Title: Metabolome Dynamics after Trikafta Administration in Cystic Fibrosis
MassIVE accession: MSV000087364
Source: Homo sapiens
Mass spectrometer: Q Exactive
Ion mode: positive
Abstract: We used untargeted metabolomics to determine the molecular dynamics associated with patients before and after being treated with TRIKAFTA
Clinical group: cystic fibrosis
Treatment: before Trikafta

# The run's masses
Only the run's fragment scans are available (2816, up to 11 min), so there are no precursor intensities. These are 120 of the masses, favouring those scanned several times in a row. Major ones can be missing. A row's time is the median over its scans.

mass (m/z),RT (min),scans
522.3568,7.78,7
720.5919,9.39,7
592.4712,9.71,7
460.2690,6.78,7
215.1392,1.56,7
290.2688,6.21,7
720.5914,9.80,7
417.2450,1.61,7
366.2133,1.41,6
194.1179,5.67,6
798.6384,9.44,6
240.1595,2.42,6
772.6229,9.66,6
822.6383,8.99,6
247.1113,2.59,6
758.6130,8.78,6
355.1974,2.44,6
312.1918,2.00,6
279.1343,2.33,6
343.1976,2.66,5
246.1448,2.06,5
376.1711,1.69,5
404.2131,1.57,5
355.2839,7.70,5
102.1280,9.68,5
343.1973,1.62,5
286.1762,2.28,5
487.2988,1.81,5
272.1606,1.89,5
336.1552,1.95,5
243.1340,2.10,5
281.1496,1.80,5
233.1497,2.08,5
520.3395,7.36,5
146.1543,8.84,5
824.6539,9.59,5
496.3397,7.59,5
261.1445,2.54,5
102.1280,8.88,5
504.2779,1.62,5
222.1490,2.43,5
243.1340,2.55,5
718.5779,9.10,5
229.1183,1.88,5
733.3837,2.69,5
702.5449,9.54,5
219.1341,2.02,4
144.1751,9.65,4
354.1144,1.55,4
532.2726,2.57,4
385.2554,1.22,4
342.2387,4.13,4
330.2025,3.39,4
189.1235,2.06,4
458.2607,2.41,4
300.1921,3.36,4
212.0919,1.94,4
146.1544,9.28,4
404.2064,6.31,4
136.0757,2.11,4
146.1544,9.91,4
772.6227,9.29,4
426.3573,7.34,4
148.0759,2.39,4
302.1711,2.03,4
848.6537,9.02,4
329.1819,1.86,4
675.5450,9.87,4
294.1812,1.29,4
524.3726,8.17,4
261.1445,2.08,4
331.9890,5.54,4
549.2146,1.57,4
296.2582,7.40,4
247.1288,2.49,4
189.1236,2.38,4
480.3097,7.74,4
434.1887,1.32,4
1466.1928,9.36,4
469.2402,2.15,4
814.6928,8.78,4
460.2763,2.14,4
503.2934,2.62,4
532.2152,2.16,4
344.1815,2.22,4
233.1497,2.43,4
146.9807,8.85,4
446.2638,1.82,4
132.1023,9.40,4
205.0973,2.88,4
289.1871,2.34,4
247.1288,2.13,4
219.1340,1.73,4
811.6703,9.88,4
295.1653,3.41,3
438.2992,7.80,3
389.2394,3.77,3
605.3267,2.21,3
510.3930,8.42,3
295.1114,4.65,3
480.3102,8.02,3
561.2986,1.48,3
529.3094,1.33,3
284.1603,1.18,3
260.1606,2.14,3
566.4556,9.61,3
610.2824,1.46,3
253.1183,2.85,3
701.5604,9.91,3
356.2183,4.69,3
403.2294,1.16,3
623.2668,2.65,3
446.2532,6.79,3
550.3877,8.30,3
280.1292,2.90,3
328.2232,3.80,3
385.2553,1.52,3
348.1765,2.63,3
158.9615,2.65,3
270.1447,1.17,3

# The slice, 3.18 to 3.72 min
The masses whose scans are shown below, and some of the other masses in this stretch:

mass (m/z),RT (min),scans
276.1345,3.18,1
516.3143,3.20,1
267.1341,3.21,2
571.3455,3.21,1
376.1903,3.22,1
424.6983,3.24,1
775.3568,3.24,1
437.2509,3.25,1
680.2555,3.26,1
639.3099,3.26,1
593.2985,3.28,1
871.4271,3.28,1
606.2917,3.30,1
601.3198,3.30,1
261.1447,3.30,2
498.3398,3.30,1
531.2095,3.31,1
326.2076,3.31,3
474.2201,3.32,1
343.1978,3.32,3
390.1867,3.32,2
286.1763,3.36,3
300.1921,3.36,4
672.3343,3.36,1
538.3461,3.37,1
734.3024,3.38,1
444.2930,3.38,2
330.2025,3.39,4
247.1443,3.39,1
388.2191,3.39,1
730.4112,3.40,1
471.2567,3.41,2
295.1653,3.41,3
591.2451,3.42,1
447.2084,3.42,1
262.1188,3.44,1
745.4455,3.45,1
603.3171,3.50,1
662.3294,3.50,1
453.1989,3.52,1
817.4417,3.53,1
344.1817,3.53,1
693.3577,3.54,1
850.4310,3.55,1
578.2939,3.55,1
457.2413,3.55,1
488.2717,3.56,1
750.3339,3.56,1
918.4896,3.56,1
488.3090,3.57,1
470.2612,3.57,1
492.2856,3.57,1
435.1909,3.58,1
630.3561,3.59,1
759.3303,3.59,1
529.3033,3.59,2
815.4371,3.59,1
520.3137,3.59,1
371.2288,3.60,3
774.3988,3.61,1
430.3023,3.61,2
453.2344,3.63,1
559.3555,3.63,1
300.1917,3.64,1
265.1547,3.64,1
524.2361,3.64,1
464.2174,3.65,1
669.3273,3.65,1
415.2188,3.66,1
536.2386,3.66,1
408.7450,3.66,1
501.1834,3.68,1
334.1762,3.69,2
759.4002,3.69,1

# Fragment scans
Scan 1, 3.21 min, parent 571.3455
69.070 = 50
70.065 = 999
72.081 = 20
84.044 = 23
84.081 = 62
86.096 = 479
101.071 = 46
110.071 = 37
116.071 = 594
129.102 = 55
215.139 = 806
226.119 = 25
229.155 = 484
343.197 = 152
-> Ion formula probably C26H47N6O8+. Confidence 0.65.
Ranked candidates for C26H46N6O8 [M+H]+: CCC(C)C(NC(=O)C(CCC(N)=O)NC(=O)C1CCCN1)C(=O)NC(C(=O)NC(CC(C)C)C(=O)O)C(C)O (13%); CCC(C)C(NC(=O)C(N)CCCCN)C(=O)NC(CC(=O)O)C(=O)N1CCCC1C(=O)NC(C(=O)O)C(C)C (4%); something else (83%)
Peaks: 69.070 C5H9+; 70.065 C4H8N+; 84.081 C5H10N+; 86.096 C5H12N+; 101.071 C4H9N2O+; 116.071 C5H10NO2+; 129.102 C6H13N2O+; 215.139 C10H19N2O3+; 229.155 C11H21N2O3+; 343.197 C15H27N4O5+

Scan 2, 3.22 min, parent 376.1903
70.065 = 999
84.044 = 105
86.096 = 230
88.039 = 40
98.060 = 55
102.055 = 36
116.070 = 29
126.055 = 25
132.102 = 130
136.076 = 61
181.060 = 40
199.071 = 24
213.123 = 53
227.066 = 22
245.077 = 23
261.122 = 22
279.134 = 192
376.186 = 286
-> Fragments with one fitting formula: 86.096 C5H12N+, 84.044 C4H6NO+, 70.065 C4H8N+. Candidate ion formulas, none certain: C16H30N3O5S+, score 0.28.

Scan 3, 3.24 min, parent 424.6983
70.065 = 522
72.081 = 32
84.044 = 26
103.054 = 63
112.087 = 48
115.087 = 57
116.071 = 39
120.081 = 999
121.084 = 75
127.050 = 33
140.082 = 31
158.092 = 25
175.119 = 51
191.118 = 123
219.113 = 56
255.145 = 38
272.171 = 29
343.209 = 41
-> Fragments with one fitting formula: 120.081 C8H10N+, 115.087 C5H11N2O+, 103.054 C8H7+, 70.065 C4H8N+.

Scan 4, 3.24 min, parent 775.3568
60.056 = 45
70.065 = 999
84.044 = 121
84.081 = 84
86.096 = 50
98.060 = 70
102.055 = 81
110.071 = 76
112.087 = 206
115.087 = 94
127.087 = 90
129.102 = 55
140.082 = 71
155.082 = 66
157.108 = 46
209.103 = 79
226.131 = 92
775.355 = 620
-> Fragments with one fitting formula: 155.082 C7H11N2O2+, 129.102 C6H13N2O+, 127.087 C6H11N2O+, 115.087 C5H11N2O+, 102.055 C4H8NO2+, 98.060 C5H8NO+, 84.081 C5H10N+, 84.044 C4H6NO+, 70.065 C4H8N+.

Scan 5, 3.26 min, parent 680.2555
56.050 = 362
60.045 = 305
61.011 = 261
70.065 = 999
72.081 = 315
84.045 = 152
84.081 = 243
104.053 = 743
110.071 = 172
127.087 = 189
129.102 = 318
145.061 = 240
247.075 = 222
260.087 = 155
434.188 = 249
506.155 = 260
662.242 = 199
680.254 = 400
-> Losses from the precursor: H2O to 662.242. Fragments with one fitting formula: 145.061 C5H9N2O3+, 129.102 C6H13N2O+, 127.087 C6H11N2O+, 84.081 C5H10N+, 84.045 C4H6NO+, 72.081 C4H10N+, 70.065 C4H8N+, 60.045 C2H6NO+, 56.050 C3H6N+.

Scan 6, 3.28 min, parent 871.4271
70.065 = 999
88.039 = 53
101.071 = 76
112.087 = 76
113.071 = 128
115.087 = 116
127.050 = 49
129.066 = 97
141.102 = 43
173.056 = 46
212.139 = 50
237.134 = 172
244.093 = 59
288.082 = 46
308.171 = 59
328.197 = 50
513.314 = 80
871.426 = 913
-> Fragments with one fitting formula: 129.066 C5H9N2O2+, 115.087 C5H11N2O+, 113.071 C5H9N2O+, 101.071 C4H9N2O+, 88.039 C3H6NO2+, 70.065 C4H8N+.

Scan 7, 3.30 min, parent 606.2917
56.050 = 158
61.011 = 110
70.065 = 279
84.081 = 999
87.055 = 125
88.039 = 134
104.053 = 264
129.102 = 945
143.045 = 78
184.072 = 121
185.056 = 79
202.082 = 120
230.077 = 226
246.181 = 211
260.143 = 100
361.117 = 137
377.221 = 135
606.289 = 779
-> Ion formula probably C24H44N7O9S+. Confidence 0.55.
Peaks: 56.050 C3H6N+; 61.011 C2H5S+; 70.065 C4H8N+; 84.081 C5H10N+; 87.055 C3H7N2O+; 88.039 C3H6NO2+; 104.053 C4H10NS+; 129.102 C6H13N2O+; 143.045 C5H7N2O3+; 184.072 C7H10N3O3+; 185.056 C7H9N2O4+; 202.082 C7H12N3O4+; 230.077 C8H12N3O5+; 246.181 C11H24N3O3+; 361.117 C13H21N4O6S+; 377.221 C16H33N4O4S+; 606.289 precursor

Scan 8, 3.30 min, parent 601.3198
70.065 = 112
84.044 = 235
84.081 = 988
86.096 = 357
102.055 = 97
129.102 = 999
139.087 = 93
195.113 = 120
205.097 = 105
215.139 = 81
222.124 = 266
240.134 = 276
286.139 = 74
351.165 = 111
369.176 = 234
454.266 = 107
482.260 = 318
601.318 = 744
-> C26H45N6O10+; most likely C26H44N6O10 as [M+H]+. No structure assigned. Confidence 0.89. Class: Polypeptides.
Ranked candidates for C26H44N6O10 [M+H]+: CCC(C)C(NC(=O)C(CCC(=O)O)NC(=O)C(CCCCN)NC(=O)C1CCC(=O)N1)C(=O)NC(C(=O)O)C(C)O (in silico) (12%); something else (88%)
Peaks: 70.065 C4H8N+; 84.044 C4H6NO+; 84.081 C5H10N+; 86.096 C5H12N+; 102.055 C4H8NO2+; 129.102 C6H13N2O+; 139.087 C7H11N2O+; 195.113 C10H15N2O2+; 205.097 C11H13N2O2+; 215.139 C10H19N2O3+; 222.124 C11H16N3O2+; 240.134 C11H18N3O3+; 286.139 C12H20N3O5+; 482.260 C22H36N5O7+; 601.318 precursor

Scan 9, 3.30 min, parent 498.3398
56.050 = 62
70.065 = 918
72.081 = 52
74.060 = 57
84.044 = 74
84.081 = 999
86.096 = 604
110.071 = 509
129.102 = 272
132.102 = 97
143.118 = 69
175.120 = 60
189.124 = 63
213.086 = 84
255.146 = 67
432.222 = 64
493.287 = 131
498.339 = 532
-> Fragments with one fitting formula: 132.102 C6H14NO2+, 129.102 C6H13N2O+, 86.096 C5H12N+, 84.081 C5H10N+, 84.044 C4H6NO+, 74.060 C3H8NO+, 72.081 C4H10N+, 70.065 C4H8N+, 56.050 C3H6N+.

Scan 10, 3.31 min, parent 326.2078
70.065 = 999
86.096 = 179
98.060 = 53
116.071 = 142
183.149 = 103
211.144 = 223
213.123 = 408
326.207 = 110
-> [M+H]+ of C16H27N3O4; a weak lead is Ile-Pro-Pro, CCC(C)C(N)C(=O)N1CCCC1C(=O)N1CCCC1C(=O)O or something close to it. Confidence 0.57.
Peaks: 70.065 C4H8N+; 86.096 C5H12N+; 98.060 C5H8NO+; 116.071 C5H10NO2+; 183.149 C10H19N2O+; 211.144 C11H19N2O2+; 213.123 C10H17N2O3+; 326.207 precursor

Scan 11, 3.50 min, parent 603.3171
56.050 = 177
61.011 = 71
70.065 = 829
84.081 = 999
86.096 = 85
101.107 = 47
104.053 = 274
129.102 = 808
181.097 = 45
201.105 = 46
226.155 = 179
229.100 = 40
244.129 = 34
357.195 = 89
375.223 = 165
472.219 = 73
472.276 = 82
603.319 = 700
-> C26H47N6O8S+; most likely C26H46N6O8S as [M+H]+. No structure assigned. Confidence 0.98. Class: Polypeptides.
Peaks: 56.050 C3H6N+; 61.011 C2H5S+; 70.065 C4H8N+; 84.081 C5H10N+; 86.096 C5H12N+; 101.107 C5H13N2+; 104.053 C4H10NS+; 129.102 C6H13N2O+; 181.097 C9H13N2O2+; 201.105 C9H17N2OS+; 226.155 C11H20N3O2+; 603.319 precursor

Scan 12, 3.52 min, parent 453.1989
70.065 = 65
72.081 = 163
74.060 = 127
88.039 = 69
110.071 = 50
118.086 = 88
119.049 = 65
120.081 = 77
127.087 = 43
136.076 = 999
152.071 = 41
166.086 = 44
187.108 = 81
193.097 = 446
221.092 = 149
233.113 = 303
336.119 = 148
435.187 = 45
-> C20H29N4O8+; most likely C20H28N4O8 as [M+H]+. No structure assigned. Confidence 0.97.
Ranked candidates for C20H28N4O8 [M+H]+: CC(C)C(NC(=O)C(CC(=O)O)NC(=O)C(Cc1ccc(O)cc1)NC(=O)CN)C(=O)O (in silico) (15%); something else (85%)
Peaks: 70.065 C4H8N+; 72.081 C4H10N+; 74.060 C3H8NO+; 88.039 C3H6NO2+; 110.071 C5H8N3+; 118.086 C5H12NO2+; 119.049 C8H7O+; 120.081 C8H10N+; 127.087 C6H11N2O+; 136.076 C8H10NO+; 152.071 C8H10NO2+; 166.086 C9H12NO2+; 187.108 C8H15N2O3+; 193.097 C10H13N2O2+; 221.092 C11H13N2O3+; 233.113 C9H17N2O5+; 336.119 C15H18N3O6+; 435.187 C20H27N4O7+ loss of H2O

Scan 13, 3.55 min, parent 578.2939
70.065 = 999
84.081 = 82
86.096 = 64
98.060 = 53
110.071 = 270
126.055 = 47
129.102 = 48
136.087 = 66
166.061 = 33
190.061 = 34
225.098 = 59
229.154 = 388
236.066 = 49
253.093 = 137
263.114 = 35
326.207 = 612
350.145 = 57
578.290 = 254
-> C26H40N7O8+; most likely C26H39N7O8 as [M+H]+. No structure assigned. Confidence 1.00. Class: Polypeptides.
Ranked candidates for C26H39N7O8 [M+H]+: CC(C)CC(NC(=O)C1CCCN1C(=O)C1CCCN1C(=O)C(Cc1cnc[nH]1)NC(=O)C(N)CC(=O)O)C(=O)O (in silico) (6%); CCC(C)C(NC(=O)C1CCCN1C(=O)C1CCCN1C(=O)C(Cc1cnc[nH]1)NC(=O)C(N)CC(=O)O)C(=O)O (in silico) (5%); something else (89%)
Peaks: 70.065 C4H8N+; 84.081 C5H10N+; 86.096 C5H12N+; 98.060 C5H8NO+; 110.071 C5H8N3+; 126.055 C6H8NO2+; 129.102 C6H13N2O+; 136.087 C7H10N3+; 229.154 C11H21N2O3+; 236.066 C10H10N3O4+; 350.145 C15H20N5O5+; 578.290 precursor

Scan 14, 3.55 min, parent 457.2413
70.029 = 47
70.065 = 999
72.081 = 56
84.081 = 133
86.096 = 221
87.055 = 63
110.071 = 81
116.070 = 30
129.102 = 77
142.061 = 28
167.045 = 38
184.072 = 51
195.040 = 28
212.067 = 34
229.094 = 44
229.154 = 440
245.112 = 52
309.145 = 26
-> The ion is C19H33N6O7+. Confidence 0.99. Class: Polypeptides.
Peaks: 70.029 C3H4NO+; 70.065 C4H8N+; 72.081 C4H10N+; 84.081 C5H10N+; 86.096 C5H12N+; 87.055 C3H7N2O+; 110.071 C5H8N3+; 129.102 C6H13N2O+; 184.072 C7H10N3O3+; 229.094 C8H13N4O4+; 229.154 C11H21N2O3+; 245.112 C10H17N2O5+

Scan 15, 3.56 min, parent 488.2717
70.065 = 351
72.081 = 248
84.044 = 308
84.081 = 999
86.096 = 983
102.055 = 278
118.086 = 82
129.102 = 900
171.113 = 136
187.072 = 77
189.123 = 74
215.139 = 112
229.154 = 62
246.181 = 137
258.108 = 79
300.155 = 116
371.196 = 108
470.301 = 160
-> Ion formula probably C21H38N5O8+. Confidence 0.68.
Peaks: 70.065 C4H8N+; 72.081 C4H10N+; 84.044 C4H6NO+; 84.081 C5H10N+; 86.096 C5H12N+; 102.055 C4H8NO2+; 118.086 C5H12NO2+; 129.102 C6H13N2O+; 171.113 C8H15N2O2+; 187.072 C7H11N2O4+; 189.123 C8H17N2O3+; 215.139 C10H19N2O3+; 229.154 C11H21N2O3+; 246.181 C11H24N3O3+; 258.108 C10H16N3O5+; 300.155 C13H22N3O5+; 371.196 C19H25N5O3+•

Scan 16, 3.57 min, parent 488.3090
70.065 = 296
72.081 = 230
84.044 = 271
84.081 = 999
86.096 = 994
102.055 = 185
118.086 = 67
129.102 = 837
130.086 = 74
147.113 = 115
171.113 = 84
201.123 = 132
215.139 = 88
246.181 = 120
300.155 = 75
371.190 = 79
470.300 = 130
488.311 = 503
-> Losses from the precursor: H2O to 470.300. Fragments with one fitting formula: 147.113 C6H15N2O2+, 130.086 C6H12NO2+, 118.086 C5H12NO2+, 102.055 C4H8NO2+, 86.096 C5H12N+, 84.081 C5H10N+, 84.044 C4H6NO+, 72.081 C4H10N+, 70.065 C4H8N+. Candidate ion formulas, none certain: C22H42N5O7+, score 0.20. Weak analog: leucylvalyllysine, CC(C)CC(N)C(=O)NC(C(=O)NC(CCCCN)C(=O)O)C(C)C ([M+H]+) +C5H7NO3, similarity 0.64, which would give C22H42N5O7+.

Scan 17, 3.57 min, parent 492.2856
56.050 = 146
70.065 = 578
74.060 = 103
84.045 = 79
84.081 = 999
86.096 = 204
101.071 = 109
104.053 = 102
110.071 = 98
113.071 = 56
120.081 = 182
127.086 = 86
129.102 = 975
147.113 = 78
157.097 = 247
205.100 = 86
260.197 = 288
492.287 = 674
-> C21H42N5O6S+; most likely C21H41N5O6S as [M+H]+. No structure assigned. Confidence 0.93. Class: Polypeptides.
Ranked candidates for C21H41N5O6S [M+H]+: CSCCC(NC(=O)C(N)C(C)O)C(=O)NC(CCCCN)C(=O)NC(CC(C)C)C(=O)O (in silico) (7%); CCC(C)C(NC(=O)C(CCCCN)NC(=O)C(CCSC)NC(=O)C(N)C(C)O)C(=O)O (in silico) (3%); something else (90%)
Peaks: 56.050 C3H6N+; 70.065 C4H8N+; 74.060 C3H8NO+; 84.045 C4H6NO+; 84.081 C5H10N+; 86.096 C5H12N+; 101.071 C4H9N2O+; 104.053 C4H10NS+; 110.071 C5H8N3+; 113.071 C5H9N2O+; 120.081 C8H10N+; 127.086 C6H11N2O+; 129.102 C6H13N2O+; 147.113 C6H15N2O2+; 157.097 C7H13N2O2+; 260.197 C12H26N3O3+; 492.287 precursor

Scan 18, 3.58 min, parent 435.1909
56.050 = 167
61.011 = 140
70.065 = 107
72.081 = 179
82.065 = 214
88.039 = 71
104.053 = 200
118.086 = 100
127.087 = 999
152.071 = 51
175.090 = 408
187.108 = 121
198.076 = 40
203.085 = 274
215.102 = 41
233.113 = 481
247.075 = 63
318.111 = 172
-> C17H31N4O7S+; most likely C17H30N4O7S as [M+H]+. No structure assigned. Confidence 1.00. Class: Polypeptides.
Ranked candidates for C17H30N4O7S [M+H]+: CSCCC(NC(=O)C(C)N)C(=O)NC(CC(=O)O)C(=O)NC(C(=O)O)C(C)C (in silico) (15%); something else (85%)
Peaks: 56.050 C3H6N+; 61.011 C2H5S+; 70.065 C4H8N+; 72.081 C4H10N+; 82.065 C5H8N+; 88.039 C3H6NO2+; 104.053 C4H10NS+; 118.086 C5H12NO2+; 127.087 C6H11N2O+; 152.071 C8H10NO2+; 175.090 C7H15N2OS+; 187.108 C8H15N2O3+; 215.102 C9H15N2O4+; 233.113 C9H17N2O5+; 247.075 C9H15N2O4S+; 318.111 C12H20N3O5S+

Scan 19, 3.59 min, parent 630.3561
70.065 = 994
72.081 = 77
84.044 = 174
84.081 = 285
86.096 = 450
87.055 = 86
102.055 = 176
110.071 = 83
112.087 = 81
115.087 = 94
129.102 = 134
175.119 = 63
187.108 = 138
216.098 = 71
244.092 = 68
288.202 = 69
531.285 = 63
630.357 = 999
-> Fragments with one fitting formula: 129.102 C6H13N2O+, 115.087 C5H11N2O+, 112.087 C5H10N3+, 110.071 C5H8N3+, 102.055 C4H8NO2+, 87.055 C3H7N2O+, 86.096 C5H12N+, 84.081 C5H10N+, 84.044 C4H6NO+, 72.081 C4H10N+, 70.065 C4H8N+.

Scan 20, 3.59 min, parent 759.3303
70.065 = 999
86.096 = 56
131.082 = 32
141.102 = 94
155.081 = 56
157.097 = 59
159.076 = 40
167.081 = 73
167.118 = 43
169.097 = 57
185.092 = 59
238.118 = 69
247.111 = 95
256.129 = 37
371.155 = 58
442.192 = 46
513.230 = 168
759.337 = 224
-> Precursor ion composition C33H51N4O16+; no structure assigned.
Peaks: 70.065 C4H8N+; 86.096 C5H12N+; 141.102 C7H13N2O+; 155.081 C7H11N2O2+; 157.097 C7H13N2O2+; 159.076 C6H11N2O3+; 167.081 C8H11N2O2+; 167.118 C9H15N2O+; 169.097 C8H13N2O2+; 185.092 C8H13N2O3+; 238.118 C11H16N3O3+; 442.192 C17H32NO12+; 513.230 C20H37N2O13+; 759.337 precursor

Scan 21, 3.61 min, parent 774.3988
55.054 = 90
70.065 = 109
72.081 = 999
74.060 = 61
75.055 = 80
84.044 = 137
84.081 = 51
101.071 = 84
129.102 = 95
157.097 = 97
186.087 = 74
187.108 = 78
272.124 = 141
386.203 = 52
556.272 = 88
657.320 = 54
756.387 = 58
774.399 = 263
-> C32H56N9O13+; most likely C32H55N9O13 as [M+H]+. No structure assigned. Confidence 0.95.
Peaks: 55.054 C4H7+; 70.065 C4H8N+; 72.081 C4H10N+; 74.060 C3H8NO+; 75.055 C2H7N2O+; 84.044 C4H6NO+; 84.081 C5H10N+; 101.071 C4H9N2O+; 129.102 C6H13N2O+; 157.097 C7H13N2O2+; 186.087 C7H12N3O3+; 187.108 C8H15N2O3+; 272.124 C11H18N3O5+; 756.387 C32H54N9O12+ loss of H2O; 774.399 precursor

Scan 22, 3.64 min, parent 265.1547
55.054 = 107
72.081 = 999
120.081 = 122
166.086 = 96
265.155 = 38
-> The ion is C14H21N2O3+. Possibly formed in the source. Confidence 1.00.
Peaks: 55.054 C4H7+; 72.081 C4H10N+; 120.081 C8H10N+; 166.086 C9H12NO2+ loss of C5H9NO; 265.155 precursor

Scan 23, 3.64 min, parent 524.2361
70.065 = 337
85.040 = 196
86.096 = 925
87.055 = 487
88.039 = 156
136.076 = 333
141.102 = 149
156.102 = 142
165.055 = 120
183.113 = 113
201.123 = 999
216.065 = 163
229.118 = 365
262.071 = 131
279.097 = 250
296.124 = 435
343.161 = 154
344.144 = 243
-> C23H34N5O9+; most likely C23H33N5O9 as [M+H]+. No structure assigned. Confidence 0.90.
Ranked candidates for C23H33N5O9 [M+H]+: CC(C)CC(NC(=O)C(N)CC(=O)O)C(=O)NC(CC(N)=O)C(=O)NC(Cc1ccc(O)cc1)C(=O)O (in silico) (11%); CCC(C)C(NC(=O)C(N)CC(=O)O)C(=O)NC(CC(N)=O)C(=O)NC(Cc1ccc(O)cc1)C(=O)O (in silico) (5%); something else (84%)
Peaks: 70.065 C4H8N+; 85.040 C3H5N2O+; 86.096 C5H12N+; 87.055 C3H7N2O+; 88.039 C3H6NO2+; 136.076 C8H10NO+; 141.102 C7H13N2O+; 156.102 C8H14NO2+; 165.055 C9H9O3+; 183.113 C9H15N2O2+; 201.123 C9H17N2O3+; 216.065 C12H10NO3+; 229.118 C10H17N2O4+; 262.071 C13H12NO5+; 279.097 C13H15N2O5+; 296.124 C13H18N3O5+; 343.161 C14H23N4O6+; 344.144 C14H22N3O7+

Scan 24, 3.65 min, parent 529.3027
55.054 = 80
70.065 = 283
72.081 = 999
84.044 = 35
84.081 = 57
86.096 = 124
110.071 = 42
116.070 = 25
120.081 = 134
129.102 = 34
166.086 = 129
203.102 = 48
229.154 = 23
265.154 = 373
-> The ion is C28H41N4O6+. Confidence 0.95. Class: Carboxylic acids and derivatives.
Peaks: 55.054 C4H7+; 70.065 C4H8N+; 72.081 C4H10N+; 84.081 C5H10N+; 86.096 C5H12N+; 110.071 C5H8N3+; 120.081 C8H10N+; 166.086 C9H12NO2+; 203.102 C8H15N2O4+; 265.154 C14H21N2O3+

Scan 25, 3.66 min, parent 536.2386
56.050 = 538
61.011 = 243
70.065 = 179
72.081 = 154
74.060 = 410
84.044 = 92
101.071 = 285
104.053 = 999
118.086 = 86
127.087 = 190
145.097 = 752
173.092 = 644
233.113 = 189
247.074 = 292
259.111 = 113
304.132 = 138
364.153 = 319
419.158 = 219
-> C21H38N5O9S+; most likely C21H37N5O9S as [M+H]+. No structure assigned. Confidence 0.99. Class: Carboxylic acids and derivatives.
Ranked candidates for C21H37N5O9S [M+H]+: CSCCC(NC(=O)C(C)NC(=O)C(N)C(C)O)C(=O)NC(CC(=O)O)C(=O)NC(C(=O)O)C(C)C (in silico) (15%); something else (85%)
Peaks: 56.050 C3H6N+; 61.011 C2H5S+; 70.065 C4H8N+; 72.081 C4H10N+; 74.060 C3H8NO+; 84.044 C4H6NO+; 101.071 C4H9N2O+; 104.053 C4H10NS+; 118.086 C5H12NO2+; 127.087 C6H11N2O+; 145.097 C6H13N2O2+; 173.092 C7H13N2O3+; 233.113 C9H17N2O5+; 304.132 C12H22N3O4S+; 364.153 C14H26N3O6S+; 419.158 C16H27N4O7S+

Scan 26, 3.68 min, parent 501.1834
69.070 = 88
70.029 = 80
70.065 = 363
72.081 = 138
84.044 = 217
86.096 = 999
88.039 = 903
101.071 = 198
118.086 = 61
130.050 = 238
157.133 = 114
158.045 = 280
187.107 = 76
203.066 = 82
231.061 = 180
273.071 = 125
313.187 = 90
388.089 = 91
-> The ion is C20H29N4O11+. Another ion of the same compound would help confirm this. Confidence 0.93.
Peaks: 69.070 C5H9+; 70.029 C3H4NO+; 70.065 C4H8N+; 72.081 C4H10N+; 84.044 C4H6NO+; 86.096 C5H12N+; 88.039 C3H6NO2+; 101.071 C4H9N2O+; 118.086 C5H12NO2+; 130.050 C5H8NO3+; 157.133 C8H17N2O+; 158.045 C6H8NO4+; 187.107 C8H15N2O3+; 203.066 C7H11N2O5+; 231.061 C8H11N2O6+; 273.071 C10H13N2O7+; 313.187 C14H25N4O4+; 388.089 C15H18NO11+

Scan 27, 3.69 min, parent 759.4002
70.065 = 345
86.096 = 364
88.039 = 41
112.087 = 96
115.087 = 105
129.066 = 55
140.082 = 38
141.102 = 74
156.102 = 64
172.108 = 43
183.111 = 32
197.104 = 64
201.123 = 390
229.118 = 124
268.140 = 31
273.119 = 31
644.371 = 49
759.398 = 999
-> C31H55N10O12+; most likely C31H54N10O12 as [M+H]+. No structure assigned. Confidence 0.93. Class: Polypeptides.
Peaks: 70.065 C4H8N+; 86.096 C5H12N+; 88.039 C3H6NO2+; 112.087 C5H10N3+; 115.087 C5H11N2O+; 129.066 C5H9N2O2+; 140.082 C6H10N3O+; 141.102 C7H13N2O+; 156.102 C8H14NO2+; 172.108 C7H14N3O2+; 197.104 C8H13N4O2+; 201.123 C9H17N2O3+; 229.118 C10H17N2O4+; 644.371 C27H50N9O9+; 759.398 precursor

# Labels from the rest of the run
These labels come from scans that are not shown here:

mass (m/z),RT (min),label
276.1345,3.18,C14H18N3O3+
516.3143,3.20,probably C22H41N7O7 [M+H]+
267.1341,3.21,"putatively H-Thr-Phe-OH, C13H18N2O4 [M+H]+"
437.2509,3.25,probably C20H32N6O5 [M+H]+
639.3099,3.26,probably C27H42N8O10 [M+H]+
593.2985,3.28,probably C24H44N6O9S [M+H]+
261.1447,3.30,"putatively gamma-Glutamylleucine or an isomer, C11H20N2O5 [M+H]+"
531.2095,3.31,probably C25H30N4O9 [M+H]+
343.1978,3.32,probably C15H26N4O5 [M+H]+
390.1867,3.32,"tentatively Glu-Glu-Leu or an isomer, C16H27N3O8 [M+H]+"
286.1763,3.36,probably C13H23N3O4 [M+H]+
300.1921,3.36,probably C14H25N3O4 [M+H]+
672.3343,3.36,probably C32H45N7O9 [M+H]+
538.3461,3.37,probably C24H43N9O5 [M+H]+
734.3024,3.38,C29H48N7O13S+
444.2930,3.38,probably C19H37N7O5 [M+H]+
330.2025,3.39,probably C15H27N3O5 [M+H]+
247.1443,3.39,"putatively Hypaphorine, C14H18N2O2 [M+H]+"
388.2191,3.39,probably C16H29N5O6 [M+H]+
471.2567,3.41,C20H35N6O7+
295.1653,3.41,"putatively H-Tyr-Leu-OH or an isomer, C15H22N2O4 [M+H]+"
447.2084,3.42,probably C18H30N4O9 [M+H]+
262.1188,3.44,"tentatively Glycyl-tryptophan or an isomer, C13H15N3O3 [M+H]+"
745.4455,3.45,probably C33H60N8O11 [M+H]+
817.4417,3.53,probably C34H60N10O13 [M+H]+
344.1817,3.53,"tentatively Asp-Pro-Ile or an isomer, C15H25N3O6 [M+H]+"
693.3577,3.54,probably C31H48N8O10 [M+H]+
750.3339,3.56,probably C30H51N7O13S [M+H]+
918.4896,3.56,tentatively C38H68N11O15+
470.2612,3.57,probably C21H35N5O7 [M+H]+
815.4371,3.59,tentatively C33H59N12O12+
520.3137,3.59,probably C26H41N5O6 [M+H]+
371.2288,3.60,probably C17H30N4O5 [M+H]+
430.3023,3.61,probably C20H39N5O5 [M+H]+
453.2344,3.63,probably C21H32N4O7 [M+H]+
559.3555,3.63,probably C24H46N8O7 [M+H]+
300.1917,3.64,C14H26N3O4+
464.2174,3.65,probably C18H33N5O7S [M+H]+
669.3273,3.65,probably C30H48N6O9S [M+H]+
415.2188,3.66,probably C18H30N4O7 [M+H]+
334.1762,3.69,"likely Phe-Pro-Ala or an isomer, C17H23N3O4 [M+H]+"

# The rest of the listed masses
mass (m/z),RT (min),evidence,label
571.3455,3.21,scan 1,tentatively C26H47N6O8+
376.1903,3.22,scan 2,no label
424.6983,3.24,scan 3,no label
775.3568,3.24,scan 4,no label
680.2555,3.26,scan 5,no label
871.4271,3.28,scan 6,no label
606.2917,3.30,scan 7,tentatively C24H44N7O9S+
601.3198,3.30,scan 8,probably C26H44N6O10 [M+H]+
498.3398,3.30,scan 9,no label
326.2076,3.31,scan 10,"tentatively Ile-Pro-Pro or an isomer, C16H27N3O4 [M+H]+"
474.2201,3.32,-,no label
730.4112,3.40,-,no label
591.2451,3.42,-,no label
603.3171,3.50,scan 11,probably C26H46N6O8S [M+H]+
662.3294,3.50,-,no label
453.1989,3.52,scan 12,probably C20H28N4O8 [M+H]+
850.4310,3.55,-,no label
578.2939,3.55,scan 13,probably C26H39N7O8 [M+H]+
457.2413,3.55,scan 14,C19H33N6O7+
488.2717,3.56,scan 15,tentatively C21H38N5O8+
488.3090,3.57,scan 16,no label
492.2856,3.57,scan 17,probably C21H41N5O6S [M+H]+
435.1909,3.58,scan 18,probably C17H30N4O7S [M+H]+
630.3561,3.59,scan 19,no label
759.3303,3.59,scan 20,C33H51N4O16+
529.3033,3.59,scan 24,C28H41N4O6+
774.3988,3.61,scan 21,probably C32H55N9O13 [M+H]+
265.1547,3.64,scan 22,C14H21N2O3+
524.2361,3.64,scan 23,probably C23H33N5O9 [M+H]+
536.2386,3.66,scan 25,probably C21H37N5O9S [M+H]+
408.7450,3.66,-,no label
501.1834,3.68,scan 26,probably C20H29N4O11+
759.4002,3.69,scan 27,probably C31H54N10O12 [M+H]+